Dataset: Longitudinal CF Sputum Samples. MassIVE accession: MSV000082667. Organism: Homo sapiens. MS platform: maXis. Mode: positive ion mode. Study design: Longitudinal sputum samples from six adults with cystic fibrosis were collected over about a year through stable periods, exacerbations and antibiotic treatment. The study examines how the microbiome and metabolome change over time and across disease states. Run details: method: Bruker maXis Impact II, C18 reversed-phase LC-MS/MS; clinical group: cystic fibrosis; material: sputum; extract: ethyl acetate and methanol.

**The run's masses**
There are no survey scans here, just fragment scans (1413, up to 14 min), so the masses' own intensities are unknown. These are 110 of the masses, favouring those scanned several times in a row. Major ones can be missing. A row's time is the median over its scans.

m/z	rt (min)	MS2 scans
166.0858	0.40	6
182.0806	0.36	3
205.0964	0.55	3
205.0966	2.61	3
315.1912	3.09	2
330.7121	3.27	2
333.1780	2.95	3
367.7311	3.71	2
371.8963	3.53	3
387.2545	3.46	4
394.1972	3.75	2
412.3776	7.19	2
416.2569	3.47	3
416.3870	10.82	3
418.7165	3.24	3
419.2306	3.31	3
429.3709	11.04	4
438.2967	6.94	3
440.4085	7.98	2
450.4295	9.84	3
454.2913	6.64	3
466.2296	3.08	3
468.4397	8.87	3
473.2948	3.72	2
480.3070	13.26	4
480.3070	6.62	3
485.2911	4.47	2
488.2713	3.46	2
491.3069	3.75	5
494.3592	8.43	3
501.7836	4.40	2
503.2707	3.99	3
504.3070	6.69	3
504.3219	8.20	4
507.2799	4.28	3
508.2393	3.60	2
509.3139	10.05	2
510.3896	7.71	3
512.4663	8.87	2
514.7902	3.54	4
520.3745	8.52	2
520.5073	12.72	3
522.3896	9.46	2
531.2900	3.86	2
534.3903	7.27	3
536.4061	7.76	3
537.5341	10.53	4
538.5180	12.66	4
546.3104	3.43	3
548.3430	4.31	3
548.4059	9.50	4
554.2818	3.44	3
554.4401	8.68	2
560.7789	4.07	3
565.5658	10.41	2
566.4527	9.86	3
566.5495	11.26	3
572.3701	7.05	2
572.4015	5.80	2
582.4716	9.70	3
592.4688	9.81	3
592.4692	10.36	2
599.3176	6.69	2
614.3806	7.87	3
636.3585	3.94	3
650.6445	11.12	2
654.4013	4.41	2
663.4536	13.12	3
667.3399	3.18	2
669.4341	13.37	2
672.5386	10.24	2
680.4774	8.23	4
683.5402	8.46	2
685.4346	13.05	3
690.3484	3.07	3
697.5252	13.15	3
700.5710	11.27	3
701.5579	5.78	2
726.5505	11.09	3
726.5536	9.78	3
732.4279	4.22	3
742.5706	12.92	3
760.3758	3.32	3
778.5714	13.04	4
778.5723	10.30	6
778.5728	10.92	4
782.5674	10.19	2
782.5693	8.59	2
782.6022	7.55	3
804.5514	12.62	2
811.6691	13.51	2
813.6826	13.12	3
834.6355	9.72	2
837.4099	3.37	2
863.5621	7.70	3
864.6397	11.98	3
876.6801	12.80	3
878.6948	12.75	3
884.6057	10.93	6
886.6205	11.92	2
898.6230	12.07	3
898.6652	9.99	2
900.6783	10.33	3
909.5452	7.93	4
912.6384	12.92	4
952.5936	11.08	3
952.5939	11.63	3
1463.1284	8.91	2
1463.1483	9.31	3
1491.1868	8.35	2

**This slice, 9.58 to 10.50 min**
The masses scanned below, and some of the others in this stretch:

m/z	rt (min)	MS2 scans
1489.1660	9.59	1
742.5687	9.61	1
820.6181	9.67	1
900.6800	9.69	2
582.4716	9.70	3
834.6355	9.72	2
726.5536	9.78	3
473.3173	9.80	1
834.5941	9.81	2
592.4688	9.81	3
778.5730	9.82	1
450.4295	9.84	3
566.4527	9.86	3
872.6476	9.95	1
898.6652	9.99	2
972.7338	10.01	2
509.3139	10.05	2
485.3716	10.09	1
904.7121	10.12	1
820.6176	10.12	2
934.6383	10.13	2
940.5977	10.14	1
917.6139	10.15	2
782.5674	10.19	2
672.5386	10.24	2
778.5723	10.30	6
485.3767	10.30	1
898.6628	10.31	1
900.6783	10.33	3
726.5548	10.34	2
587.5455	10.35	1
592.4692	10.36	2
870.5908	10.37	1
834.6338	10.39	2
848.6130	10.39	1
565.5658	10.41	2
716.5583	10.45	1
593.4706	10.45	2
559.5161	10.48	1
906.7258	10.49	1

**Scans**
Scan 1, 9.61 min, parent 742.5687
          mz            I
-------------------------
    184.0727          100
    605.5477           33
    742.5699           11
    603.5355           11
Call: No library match. Formula candidates: C41H81N3O4PS+ 0.10.

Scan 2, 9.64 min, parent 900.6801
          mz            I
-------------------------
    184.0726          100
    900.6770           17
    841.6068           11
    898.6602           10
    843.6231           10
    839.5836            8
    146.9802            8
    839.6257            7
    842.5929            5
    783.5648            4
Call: Tentative composition C54H95NO7P+. This scan alone may not settle the call.
Assigned peaks: 783.5648 C48H80O6P+ | 841.6068 C51H86O7P+ | 843.6231 C51H88O7P+ | 900.6770 C54H95NO7P+ precursor

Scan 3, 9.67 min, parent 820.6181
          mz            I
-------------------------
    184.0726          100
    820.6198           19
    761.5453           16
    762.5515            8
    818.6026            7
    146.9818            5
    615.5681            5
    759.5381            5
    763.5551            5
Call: Likely formula C48H86NO7P ([M+H]+, ion C48H87NO7P+). Likely class: Glycerophospholipids. This scan alone may not settle the call.
Assigned peaks: 615.5681 C41H75O3+ | 761.5453 C45H78O7P+ | 820.6198 C48H87NO7P+ precursor

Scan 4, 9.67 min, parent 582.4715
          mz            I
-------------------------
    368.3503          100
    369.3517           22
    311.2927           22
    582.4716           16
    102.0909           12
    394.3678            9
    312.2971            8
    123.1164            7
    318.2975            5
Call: Tentative composition C34H64NO6+. This scan alone may not settle the call.
Assigned peaks: 102.0909 C5H12NO+ | 123.1164 C9H15+ | 311.2927 C20H39O2+ | 368.3503 C23H46NO2+ | 394.3678 C25H48NO2+ | 582.4716 C34H64NO6+ precursor

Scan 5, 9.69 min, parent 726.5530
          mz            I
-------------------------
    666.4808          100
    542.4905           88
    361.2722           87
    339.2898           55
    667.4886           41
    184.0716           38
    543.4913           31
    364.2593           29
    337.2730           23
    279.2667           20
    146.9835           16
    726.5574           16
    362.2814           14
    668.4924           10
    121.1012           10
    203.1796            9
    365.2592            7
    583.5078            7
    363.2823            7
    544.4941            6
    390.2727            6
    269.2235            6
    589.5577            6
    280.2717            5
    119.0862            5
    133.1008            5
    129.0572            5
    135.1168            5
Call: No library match. No confident formula. Fragments with one fitting formula: 135.1168 C10H15+, 133.1008 C10H13+, 121.1012 C9H13+.

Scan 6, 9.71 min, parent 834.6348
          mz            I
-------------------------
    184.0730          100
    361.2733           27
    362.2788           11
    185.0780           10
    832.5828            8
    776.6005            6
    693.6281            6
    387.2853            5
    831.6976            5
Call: Level 4: C49H89NO7P+.
Assigned peaks: 361.2733 C23H37O3+ | 693.6281 C44H86O3P+

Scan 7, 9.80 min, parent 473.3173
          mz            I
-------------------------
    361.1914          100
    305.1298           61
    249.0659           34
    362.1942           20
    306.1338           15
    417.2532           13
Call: Likely formula C29H45O3P ([M+H]+, ion C29H46O3P+).
Chance of each structure for C29H45O3P [M+H]+: CC(C)(C)c1ccc(OP(C)(=O)Oc2ccc(C(C)(C)C)cc2C(C)(C)C)c(C(C)(C)C)c1: 25% | bis(2,4-ditert-butylphenyl) methyl phosphite, COP(Oc1ccc(C(C)(C)C)cc1C(C)(C)C)Oc1ccc(C(C)(C)C)cc1C(C)(C)C: 14% | Cc1cc(C(C)(C)C)c(OP(O)Oc2ccc(C(C)(C)C)cc2C(C)(C)C)c(C(C)(C)C)c1: 11% | not listed: 50%
Assigned peaks: 249.0659 C13H14O3P+ | 305.1298 C17H22O3P+ | 361.1914 C21H30O3P+ | 417.2532 C25H38O3P+

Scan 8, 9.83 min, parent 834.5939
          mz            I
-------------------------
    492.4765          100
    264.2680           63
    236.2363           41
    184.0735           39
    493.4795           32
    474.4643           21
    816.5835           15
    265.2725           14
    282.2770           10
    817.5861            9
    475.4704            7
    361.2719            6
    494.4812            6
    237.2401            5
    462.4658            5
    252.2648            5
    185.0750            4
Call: Level 4: C44H83NO13 | [M+H]+.
Assigned peaks: 236.2363 C16H30N+ | 264.2680 C18H34N+ | 361.2719 C23H37O3+ | 462.4658 C31H60NO+ | 474.4643 C32H60NO+ | 492.4765 C32H62NO2+ | 816.5835 C44H82NO12+

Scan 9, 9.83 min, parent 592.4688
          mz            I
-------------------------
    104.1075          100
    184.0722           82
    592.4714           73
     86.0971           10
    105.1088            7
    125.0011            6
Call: Tentatively the lipid LPC O-24:1 (C32H66NO6P, [M+H]+). This scan alone may not settle the call.
Assigned peaks: 86.0971 C5H12N+ | 104.1075 C5H14NO+ | 592.4714 C32H67NO6P+ precursor

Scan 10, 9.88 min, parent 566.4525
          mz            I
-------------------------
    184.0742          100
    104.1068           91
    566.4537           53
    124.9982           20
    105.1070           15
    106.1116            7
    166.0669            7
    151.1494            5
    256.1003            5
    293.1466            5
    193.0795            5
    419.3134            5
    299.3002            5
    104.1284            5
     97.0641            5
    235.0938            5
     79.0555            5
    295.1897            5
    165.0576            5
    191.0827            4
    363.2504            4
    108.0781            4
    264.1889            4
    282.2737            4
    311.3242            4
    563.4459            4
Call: The ion is C30H65NO6P+. This scan alone may not settle the call.

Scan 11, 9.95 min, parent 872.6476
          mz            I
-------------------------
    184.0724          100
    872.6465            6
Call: The ion is C50H92NNaO7P+. Likely class: Glycerophospholipids. Another ion of the same compound would help confirm this.

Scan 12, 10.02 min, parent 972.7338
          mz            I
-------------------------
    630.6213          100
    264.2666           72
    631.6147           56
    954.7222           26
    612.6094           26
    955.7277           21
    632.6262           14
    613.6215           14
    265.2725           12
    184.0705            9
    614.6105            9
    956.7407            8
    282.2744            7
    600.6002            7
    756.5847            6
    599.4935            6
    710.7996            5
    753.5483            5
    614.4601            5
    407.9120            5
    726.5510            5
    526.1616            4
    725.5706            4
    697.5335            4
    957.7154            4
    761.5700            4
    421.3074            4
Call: The ion is C54H102NO13+. This scan alone may not settle the call.

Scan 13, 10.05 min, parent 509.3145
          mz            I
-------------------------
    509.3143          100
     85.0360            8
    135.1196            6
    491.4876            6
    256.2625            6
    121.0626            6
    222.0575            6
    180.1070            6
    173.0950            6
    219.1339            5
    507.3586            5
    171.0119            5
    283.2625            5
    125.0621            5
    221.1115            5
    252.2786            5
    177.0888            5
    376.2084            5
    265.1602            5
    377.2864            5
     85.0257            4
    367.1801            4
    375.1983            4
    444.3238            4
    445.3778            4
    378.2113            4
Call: The ion is C30H47NaO3P+. Another ion of the same compound would help confirm this.

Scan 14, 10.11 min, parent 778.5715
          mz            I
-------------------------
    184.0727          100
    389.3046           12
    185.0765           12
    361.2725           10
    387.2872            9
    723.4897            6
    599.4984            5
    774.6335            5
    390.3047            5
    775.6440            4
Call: Likely formula C45H80NO7P ([M+H]+, ion C45H81NO7P+).
Assigned peaks: 361.2725 C23H37O3+ | 387.2872 C25H39O3+ | 389.3046 C25H41O3+

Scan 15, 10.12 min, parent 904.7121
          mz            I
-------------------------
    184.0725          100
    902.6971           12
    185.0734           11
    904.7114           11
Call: Likely formula C54H98NO7P ([M+H]+, ion C54H99NO7P+).

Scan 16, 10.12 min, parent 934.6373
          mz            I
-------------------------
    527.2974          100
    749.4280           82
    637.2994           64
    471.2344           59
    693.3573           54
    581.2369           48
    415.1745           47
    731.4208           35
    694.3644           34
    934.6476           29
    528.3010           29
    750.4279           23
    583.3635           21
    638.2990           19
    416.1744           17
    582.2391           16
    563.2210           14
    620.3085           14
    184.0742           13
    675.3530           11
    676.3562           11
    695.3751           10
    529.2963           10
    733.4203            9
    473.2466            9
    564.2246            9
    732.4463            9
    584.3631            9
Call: Tentative composition C56H88NO10+. Another ion of the same compound would help confirm this.

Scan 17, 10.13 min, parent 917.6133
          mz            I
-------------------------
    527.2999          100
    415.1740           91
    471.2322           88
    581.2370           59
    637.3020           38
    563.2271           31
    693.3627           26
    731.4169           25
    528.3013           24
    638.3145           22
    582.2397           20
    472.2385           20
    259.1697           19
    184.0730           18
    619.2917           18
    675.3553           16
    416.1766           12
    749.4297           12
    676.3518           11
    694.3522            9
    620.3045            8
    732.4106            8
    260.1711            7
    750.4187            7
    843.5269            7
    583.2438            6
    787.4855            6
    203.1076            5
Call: [M+H]+ of C56H84O10; best candidate, uncertain: CC(C)(C)c1cc(CCC(=O)OCC(CO)(COC(=O)CCc2cc(C(C)(C)C)c(O)c(C(C)(C)C)c2)COC(=O)CCc2cc(C(C)(C)C)c(O)c(C(C)(C)C)c2)cc(C(C)(C)C)c1O. This scan alone may not settle the call.
Chance of each structure for C56H84O10 [M+H]+: CC(C)(C)c1cc(CCC(=O)OCC(CO)(COC(=O)CCc2cc(C(C)(C)C)c(O)c(C(C)(C)C)c2)COC(=O)CCc2cc(C(C)(C)C)c(O)c(C(C)(C)C)c2)cc(C(C)(C)C)c1O: 68% | not listed: 32%
Assigned peaks: 415.1740 C23H27O7+ | 471.2322 C34H31O2+ | 527.2999 C31H43O7+ | 563.2271 C32H35O9+ | 581.2370 C32H37O10+ | 693.3627 C40H53O10+

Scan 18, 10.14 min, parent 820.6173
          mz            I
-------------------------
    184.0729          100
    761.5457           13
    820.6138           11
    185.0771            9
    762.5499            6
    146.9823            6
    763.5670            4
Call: Tentatively the lipid PC O-40:6 (C48H86NO7P, [M+H]+). This scan alone may not settle the call.
Assigned peaks: 761.5457 C45H78O7P+ | 820.6138 C48H87NO7P+ precursor

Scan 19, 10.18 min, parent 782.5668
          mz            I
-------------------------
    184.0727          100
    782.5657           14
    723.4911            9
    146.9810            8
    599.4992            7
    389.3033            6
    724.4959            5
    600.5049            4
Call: The ion is C42H82NNaO8P+. Likely class: Glycerophospholipids.
Assigned peaks: 146.9810 C2H5NaO4P+ | 389.3033 C25H41O3+ | 599.4992 C37H68NaO4+ | 723.4911 C39H73NaO8P+ | 782.5657 C42H82NNaO8P+ precursor

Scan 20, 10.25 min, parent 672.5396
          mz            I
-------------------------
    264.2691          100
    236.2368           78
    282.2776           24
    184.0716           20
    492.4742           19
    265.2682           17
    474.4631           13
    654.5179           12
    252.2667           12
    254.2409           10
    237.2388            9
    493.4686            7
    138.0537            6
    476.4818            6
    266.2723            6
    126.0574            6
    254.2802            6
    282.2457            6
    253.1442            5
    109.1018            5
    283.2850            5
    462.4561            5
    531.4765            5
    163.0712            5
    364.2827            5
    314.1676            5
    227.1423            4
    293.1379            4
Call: Lipid: HexCer 32:1;O2 (C38H73NO8, [M+H]+).
Assigned peaks: 109.1018 C8H13+ | 138.0537 C7H8NO2+ | 227.1423 C16H19O+ | 236.2368 C16H30N+ | 282.2776 C18H36NO+ | 293.1379 C16H21O5+ | 364.2827 C22H38NO3+ | 476.4818 C32H62NO+ | 531.4765 C35H63O3+

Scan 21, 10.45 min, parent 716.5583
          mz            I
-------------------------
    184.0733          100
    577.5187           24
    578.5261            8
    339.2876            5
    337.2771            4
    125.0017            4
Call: [M+H]+ of PC O-32:2, C40H78NO7P (rule-based lipid annotation). Only the total of carbons and double bonds is known.
Assigned peaks: 339.2876 C21H39O3+ | 577.5187 C37H69O4+ | 578.5261 C33H73NO4P+

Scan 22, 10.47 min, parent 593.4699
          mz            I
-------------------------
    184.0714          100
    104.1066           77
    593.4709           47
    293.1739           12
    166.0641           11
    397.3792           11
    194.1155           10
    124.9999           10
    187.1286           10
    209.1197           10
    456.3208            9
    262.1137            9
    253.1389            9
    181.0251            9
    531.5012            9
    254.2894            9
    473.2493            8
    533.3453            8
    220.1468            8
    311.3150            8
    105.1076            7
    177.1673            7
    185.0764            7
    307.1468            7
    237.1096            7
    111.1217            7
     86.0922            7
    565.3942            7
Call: Tentative composition C32H67NO6P+. The selected precursor is its M+1 isotope peak.

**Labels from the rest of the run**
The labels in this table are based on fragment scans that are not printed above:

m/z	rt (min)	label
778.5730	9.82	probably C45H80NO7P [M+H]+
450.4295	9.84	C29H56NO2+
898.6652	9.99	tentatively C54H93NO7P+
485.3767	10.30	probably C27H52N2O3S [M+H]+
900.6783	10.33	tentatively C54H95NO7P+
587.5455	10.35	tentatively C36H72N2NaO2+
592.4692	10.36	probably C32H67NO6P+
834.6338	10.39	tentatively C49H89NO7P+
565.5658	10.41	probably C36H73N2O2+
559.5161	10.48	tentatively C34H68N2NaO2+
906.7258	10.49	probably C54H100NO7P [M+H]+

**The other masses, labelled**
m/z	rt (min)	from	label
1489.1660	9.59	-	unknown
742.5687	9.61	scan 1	unknown
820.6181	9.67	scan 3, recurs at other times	probably C48H86NO7P [M+H]+ (perhaps background, or a peak's tail)
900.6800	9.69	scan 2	tentatively C54H95NO7P+
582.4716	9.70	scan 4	tentatively C34H64NO6+
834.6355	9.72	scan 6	C49H89NO7P+
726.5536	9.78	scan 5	unknown
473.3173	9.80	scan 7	probably C29H45O3P [M+H]+
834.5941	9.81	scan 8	probably C44H83NO13 [M+H]+
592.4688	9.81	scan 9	tentatively LPC O-24:1, C32H66NO6P [M+H]+
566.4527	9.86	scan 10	probably C30H65NO6P+
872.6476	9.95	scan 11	probably C50H92NNaO7P+
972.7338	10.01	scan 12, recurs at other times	probably C54H102NO13+ (perhaps background, or a peak's tail)
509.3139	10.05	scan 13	probably C30H47NaO3P+
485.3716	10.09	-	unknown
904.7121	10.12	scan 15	probably C54H98NO7P [M+H]+
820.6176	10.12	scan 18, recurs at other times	tentatively PC O-40:6, C48H86NO7P [M+H]+ (perhaps background, or a peak's tail)
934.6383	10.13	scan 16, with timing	probably [M+NH4]+ of the molecule that gives 917.6139 (C56H84O10), usually a lab contaminant
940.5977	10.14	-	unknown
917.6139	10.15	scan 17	tentatively CC(C)(C)c1cc(CCC(=O)OCC(CO)(COC(=O)CCc2cc(C(C)(C)C)c(O)c(C(C)(C)C)c2)COC(=O)CCc2cc(C(C)(C)C)c(O)c(C(C)(C)C)c2)cc(C(C)(C)C)c1O, C56H84O10 [M+H]+, usually a lab contaminant
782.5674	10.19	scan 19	C42H82NNaO8P+
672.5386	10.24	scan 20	HexCer 32:1;O2, C38H73NO8 [M+H]+
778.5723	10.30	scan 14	probably C45H80NO7P [M+H]+
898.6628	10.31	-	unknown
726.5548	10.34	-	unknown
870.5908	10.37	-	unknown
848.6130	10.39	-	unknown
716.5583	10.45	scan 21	PC O-32:2, C40H78NO7P [M+H]+
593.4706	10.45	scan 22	perhaps an isotope peak of C32H67NO6P+

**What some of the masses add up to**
- At 10.15 min, 2 masses probably come from one molecule, tentatively CC(C)(C)c1cc(CCC(=O)OCC(CO)(COC(=O)CCc2cc(C(C)(C)C)c(O)c(C(C)(C)C)c2)COC(=O)CCc2cc(C(C)(C)C)c(O)c(C(C)(C)C)c2)cc(C(C)(C)C)c1O (C56H84O10), usually a lab contaminant: 917.6139 [M+H]+ and 934.6383 [M+NH4]+.